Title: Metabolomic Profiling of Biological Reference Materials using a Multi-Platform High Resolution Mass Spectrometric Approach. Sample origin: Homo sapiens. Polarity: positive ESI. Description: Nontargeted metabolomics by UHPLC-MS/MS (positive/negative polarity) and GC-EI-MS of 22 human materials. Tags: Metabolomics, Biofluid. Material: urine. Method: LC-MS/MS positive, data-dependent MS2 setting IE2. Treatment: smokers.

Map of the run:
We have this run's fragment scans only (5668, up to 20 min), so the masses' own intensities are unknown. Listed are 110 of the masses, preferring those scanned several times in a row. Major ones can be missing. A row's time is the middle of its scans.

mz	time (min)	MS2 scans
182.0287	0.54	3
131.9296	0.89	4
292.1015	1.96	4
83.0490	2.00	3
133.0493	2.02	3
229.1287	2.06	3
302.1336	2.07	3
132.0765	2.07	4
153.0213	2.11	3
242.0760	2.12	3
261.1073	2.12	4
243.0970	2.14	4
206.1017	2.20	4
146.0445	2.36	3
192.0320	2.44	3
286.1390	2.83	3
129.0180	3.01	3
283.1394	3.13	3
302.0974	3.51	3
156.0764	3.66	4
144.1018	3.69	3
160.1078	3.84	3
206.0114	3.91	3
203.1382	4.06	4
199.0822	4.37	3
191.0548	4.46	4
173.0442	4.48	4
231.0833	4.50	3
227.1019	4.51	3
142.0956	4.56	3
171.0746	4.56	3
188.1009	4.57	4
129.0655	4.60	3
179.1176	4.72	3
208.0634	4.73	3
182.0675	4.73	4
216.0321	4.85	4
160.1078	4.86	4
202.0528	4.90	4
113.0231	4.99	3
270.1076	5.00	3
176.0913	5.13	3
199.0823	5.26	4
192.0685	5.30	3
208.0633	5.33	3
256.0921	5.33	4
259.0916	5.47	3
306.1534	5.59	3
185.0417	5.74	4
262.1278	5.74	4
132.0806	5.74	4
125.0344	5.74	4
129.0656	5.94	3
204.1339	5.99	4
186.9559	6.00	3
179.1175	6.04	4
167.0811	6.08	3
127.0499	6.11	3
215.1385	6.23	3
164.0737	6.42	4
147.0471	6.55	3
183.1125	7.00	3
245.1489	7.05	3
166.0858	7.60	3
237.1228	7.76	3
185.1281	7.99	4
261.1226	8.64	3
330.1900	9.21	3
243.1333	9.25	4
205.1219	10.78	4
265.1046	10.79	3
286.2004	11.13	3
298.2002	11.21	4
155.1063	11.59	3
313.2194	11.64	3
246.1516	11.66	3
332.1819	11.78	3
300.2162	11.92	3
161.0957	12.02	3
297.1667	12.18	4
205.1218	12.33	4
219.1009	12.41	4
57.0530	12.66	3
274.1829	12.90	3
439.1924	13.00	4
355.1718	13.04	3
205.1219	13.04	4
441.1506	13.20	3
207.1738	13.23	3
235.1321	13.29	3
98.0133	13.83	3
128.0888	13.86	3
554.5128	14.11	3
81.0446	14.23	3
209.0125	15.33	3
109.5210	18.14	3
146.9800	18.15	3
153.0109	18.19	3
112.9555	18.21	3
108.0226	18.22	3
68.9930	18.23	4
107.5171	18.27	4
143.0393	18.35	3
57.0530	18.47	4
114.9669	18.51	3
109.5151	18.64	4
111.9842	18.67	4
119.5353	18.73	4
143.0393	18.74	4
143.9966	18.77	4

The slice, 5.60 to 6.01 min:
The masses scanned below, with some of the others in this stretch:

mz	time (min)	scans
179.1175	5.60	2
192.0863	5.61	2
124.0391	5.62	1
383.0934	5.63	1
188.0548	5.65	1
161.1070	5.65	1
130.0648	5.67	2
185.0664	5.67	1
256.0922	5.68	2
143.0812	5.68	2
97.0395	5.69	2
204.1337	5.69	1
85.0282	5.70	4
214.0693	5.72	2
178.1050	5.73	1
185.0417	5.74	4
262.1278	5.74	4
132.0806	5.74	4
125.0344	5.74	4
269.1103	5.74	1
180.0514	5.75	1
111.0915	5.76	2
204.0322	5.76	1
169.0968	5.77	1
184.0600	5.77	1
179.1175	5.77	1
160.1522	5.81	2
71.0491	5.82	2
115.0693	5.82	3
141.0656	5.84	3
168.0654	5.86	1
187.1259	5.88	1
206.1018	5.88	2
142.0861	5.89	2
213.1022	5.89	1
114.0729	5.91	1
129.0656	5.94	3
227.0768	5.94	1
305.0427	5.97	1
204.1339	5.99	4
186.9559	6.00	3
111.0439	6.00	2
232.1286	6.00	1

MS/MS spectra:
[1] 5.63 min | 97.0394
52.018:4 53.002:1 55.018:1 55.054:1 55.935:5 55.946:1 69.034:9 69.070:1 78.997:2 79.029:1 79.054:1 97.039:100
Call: The ion is C4H5N2O+. Possibly formed in the source.

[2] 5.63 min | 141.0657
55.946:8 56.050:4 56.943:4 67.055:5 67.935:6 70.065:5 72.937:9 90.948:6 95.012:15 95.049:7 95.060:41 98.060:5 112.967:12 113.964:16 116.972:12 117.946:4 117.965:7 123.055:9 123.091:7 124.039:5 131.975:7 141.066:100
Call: Ion C6H9N2O2+, likely [M+H]+ of C6H8N2O2; structure open.

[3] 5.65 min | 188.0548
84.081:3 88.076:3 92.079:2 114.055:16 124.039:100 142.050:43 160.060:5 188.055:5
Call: Ion C7H10NO5+, likely [M+H]+ of C7H9NO5; structure open. (p = 0.71). Class: Carboxylic acids and derivatives.
Fragment ions: m/z 188.055 precursor | m/z 160.060 C6H10NO4+ | m/z 142.050 C6H8NO3+ | m/z 124.039 C6H6NO2+ | m/z 114.055 C5H8NO2+

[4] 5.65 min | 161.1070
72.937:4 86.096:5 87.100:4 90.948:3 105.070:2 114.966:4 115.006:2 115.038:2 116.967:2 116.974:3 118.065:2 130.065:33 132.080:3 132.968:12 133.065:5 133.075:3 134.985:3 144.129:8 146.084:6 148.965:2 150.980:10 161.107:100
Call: Ion C10H13N2+, likely [M+H]+ of C10H12N2; structure open.

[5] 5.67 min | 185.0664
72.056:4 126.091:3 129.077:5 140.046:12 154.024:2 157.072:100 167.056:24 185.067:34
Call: The ion is C6H9N4O3+. (p = 1.00). Class: Diazines.
Fragment ions: m/z 185.067 precursor | m/z 167.056 C6H7N4O2+ | m/z 157.072 C5H9N4O2+ | m/z 140.046 C5H6N3O2+ | m/z 129.077 C4H9N4O+

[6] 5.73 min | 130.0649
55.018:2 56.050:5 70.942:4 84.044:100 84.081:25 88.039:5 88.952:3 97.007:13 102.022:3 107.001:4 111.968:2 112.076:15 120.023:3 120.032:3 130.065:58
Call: Ion formula probably C9H8N+. Possibly formed in the source.

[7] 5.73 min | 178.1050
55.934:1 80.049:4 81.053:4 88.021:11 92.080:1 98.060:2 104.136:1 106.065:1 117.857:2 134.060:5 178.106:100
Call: No annotation.

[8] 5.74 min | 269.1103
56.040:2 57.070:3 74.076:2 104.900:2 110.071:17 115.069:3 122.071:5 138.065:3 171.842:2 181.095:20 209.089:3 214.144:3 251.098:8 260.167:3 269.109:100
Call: [M+Na]+ of C10H18N2O5; a weak lead is Val-Glu, CC(C)C(N)C(=O)NC(CCC(=O)O)C(=O)O or something close to it.

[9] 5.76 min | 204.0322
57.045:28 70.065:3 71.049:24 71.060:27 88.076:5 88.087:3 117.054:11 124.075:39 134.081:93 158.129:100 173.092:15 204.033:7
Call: Neutral losses: SO3 to 124.075. Low-mass fragments fit 124.075 C7H10NO+, 117.054 C5H9O3+, 71.049 C4H7O+.

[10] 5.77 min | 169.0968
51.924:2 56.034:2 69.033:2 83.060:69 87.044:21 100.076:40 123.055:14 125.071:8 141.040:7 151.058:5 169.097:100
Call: Ion C8H13N2O2+, likely [M+H]+ of C8H12N2O2; structure open. (p = 0.74).
Fragment ions: m/z 169.097 precursor | m/z 125.071 C6H9N2O+ | m/z 123.055 C6H7N2O+ | m/z 100.076 C5H10NO+ | m/z 87.044 C4H7O2+ | m/z 83.060 C4H7N2+

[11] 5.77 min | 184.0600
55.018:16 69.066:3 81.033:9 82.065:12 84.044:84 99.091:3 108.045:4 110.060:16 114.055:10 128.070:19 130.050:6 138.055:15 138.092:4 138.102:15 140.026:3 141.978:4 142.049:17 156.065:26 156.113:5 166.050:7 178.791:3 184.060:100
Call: The ion is C8H10NO4+. (p = 0.99).
Fragment ions: m/z 184.060 precursor | m/z 166.050 C8H8NO3+ | m/z 156.065 C7H10NO3+ | m/z 142.049 C6H8NO3+ | m/z 138.055 C7H8NO2+ | m/z 130.050 C5H8NO3+ | m/z 128.070 C6H10NO2+ | m/z 114.055 C5H8NO2+ | m/z 110.060 C6H8NO+ | m/z 108.045 C6H6NO+ | m/z 84.044 C4H6NO+ | m/z 82.065 C5H8N+ | m/z 81.033 C5H5O+ | m/z 55.018 C3H3O+

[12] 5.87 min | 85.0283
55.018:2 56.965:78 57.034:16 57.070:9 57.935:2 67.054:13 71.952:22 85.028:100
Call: Ion C4H5O2+, likely [M+H]+ of C4H4O2; structure open.

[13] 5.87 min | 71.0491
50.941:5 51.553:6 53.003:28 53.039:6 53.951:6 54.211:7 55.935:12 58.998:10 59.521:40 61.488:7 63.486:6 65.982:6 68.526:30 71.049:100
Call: Ion formula probably C4H7O+. This scan alone may not settle the call.

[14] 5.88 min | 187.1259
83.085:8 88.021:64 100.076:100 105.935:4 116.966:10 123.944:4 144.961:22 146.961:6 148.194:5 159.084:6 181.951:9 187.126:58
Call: The ion is C9H19N2S+. This scan alone may not settle the call.

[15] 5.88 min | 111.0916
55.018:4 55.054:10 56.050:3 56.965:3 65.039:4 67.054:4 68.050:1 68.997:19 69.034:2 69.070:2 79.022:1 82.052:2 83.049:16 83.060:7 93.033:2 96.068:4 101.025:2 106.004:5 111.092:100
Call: The ion is C6H11N2+.

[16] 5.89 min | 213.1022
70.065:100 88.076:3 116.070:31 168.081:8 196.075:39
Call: Neutral losses: NH3 to 196.075.

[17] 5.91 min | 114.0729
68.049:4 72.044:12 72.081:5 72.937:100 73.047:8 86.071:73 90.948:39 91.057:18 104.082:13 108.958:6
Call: No annotation.

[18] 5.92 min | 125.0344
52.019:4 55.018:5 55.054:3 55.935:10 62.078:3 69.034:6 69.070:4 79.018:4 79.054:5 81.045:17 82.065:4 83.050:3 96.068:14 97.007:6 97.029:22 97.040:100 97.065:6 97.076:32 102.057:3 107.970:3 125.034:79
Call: Tentatively Pyrazinoic acid, O=C(O)c1cnccn1 (C5H4N2O2, [M+H]+). (p = 0.70). Class: Diazines.
Candidates for C5H4N2O2 [M+H]+, with the chance of each: Pyrazinoic acid, O=C(O)c1cnccn1 (0.70) | 7-hydroxy-1,4-diazepin-5-one, O=c1cc(O)nccn1 (0.07) | 1,6-dihydrofuro[3,4-d]imidazol-4-one, O=C1OCc2[nH]cnc21 (0.04) | none of these (0.19)
Fragment ions: m/z 125.034 precursor | m/z 97.040 C4H5N2O+ | m/z 81.045 C4H5N2+ | m/z 69.034 C4H5O+ | m/z 55.018 C3H3O+

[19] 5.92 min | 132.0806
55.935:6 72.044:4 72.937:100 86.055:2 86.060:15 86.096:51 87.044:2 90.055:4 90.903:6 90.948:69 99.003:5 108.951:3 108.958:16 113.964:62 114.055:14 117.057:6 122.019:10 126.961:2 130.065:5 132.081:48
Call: Ion formula probably C9H10N+. Possibly formed in the source. Much of the strong signal is not assigned to this ion.

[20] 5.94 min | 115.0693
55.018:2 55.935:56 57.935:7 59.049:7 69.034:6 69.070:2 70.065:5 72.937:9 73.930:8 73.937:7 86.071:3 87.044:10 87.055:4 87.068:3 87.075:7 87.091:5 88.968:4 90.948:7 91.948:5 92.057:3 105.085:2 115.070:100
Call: Neutral losses: CO to 87.075.

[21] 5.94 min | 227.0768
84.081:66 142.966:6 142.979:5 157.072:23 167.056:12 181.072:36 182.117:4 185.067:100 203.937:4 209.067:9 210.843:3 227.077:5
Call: Likely 5-Acetylamino-6-formylamino-3-methyluracil, CC(=O)Nc1c(NC=O)[nH]c(=O)n(C)c1=O (C8H10N4O4, [M+H]+). (p = 0.77). Class: Organonitrogen compounds.
Candidates for C8H10N4O4 [M+H]+, with the chance of each: 5-Acetylamino-6-formylamino-3-methyluracil, CC(=O)Nc1c(NC=O)[nH]c(=O)n(C)c1=O (0.77) | none of these (0.23)
Fragment ions: m/z 227.077 precursor | m/z 209.067 C8H9N4O3+ | m/z 185.067 C6H9N4O3+ | m/z 181.072 C7H9N4O2+ | m/z 167.056 C6H7N4O2+ | m/z 157.072 C5H9N4O2+ | m/z 84.081 C5H10N+

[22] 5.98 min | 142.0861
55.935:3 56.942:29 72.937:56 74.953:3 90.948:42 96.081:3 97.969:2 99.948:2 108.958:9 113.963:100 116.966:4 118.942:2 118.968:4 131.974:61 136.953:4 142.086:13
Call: Ion formula probably C7H12NO2+. Another ion of the same compound would help confirm this. Much of the strong signal is not assigned to this ion.

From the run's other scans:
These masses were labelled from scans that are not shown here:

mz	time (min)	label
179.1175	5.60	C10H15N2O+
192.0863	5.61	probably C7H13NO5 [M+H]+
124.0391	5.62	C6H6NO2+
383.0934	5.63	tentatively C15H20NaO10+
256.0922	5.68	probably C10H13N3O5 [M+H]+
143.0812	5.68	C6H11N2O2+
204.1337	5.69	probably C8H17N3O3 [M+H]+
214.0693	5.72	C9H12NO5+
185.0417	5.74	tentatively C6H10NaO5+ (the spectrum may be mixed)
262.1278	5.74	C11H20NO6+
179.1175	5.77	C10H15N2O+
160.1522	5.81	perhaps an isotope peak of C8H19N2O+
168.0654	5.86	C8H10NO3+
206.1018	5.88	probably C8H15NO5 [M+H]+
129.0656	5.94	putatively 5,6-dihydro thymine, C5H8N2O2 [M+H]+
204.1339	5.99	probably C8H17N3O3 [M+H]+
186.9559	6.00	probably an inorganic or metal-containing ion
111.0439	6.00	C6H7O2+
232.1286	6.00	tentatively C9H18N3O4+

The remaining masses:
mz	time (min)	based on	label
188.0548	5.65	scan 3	probably C7H9NO5 [M+H]+
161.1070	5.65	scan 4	probably C10H12N2 [M+H]+
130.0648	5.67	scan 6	tentatively C9H8N+
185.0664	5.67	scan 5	C6H9N4O3+
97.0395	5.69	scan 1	probably C4H5N2O+
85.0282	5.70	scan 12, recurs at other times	probably C4H4O2 [M+H]+ (perhaps background, or a peak's tail)
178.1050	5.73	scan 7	unlabelled
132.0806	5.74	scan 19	tentatively C9H10N+ (the spectrum may be mixed)
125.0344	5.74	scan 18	tentatively Pyrazinoic acid, C5H4N2O2 [M+H]+
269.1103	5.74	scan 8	tentatively Val-Glu or an isomer, C10H18N2O5 [M+Na]+
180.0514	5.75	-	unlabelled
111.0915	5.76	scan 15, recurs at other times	probably C6H11N2+ (perhaps background, or a peak's tail)
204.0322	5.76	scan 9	unlabelled
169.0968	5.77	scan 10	probably C8H12N2O2 [M+H]+
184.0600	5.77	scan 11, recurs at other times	C8H10NO4+ (perhaps background, or a peak's tail)
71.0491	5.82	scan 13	tentatively C4H7O+
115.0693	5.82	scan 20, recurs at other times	unlabelled (perhaps background, or a peak's tail)
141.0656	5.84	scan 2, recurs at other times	probably C6H8N2O2 [M+H]+ (perhaps background, or a peak's tail)
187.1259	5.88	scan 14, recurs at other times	probably C9H19N2S+ (perhaps background, or a peak's tail)
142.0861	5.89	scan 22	tentatively C7H12NO2+ (the spectrum may be mixed)
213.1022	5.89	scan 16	unlabelled
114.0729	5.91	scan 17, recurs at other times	unlabelled (perhaps background, or a peak's tail)
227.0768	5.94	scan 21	likely 5-Acetylamino-6-formylamino-3-methyluracil, C8H10N4O4 [M+H]+
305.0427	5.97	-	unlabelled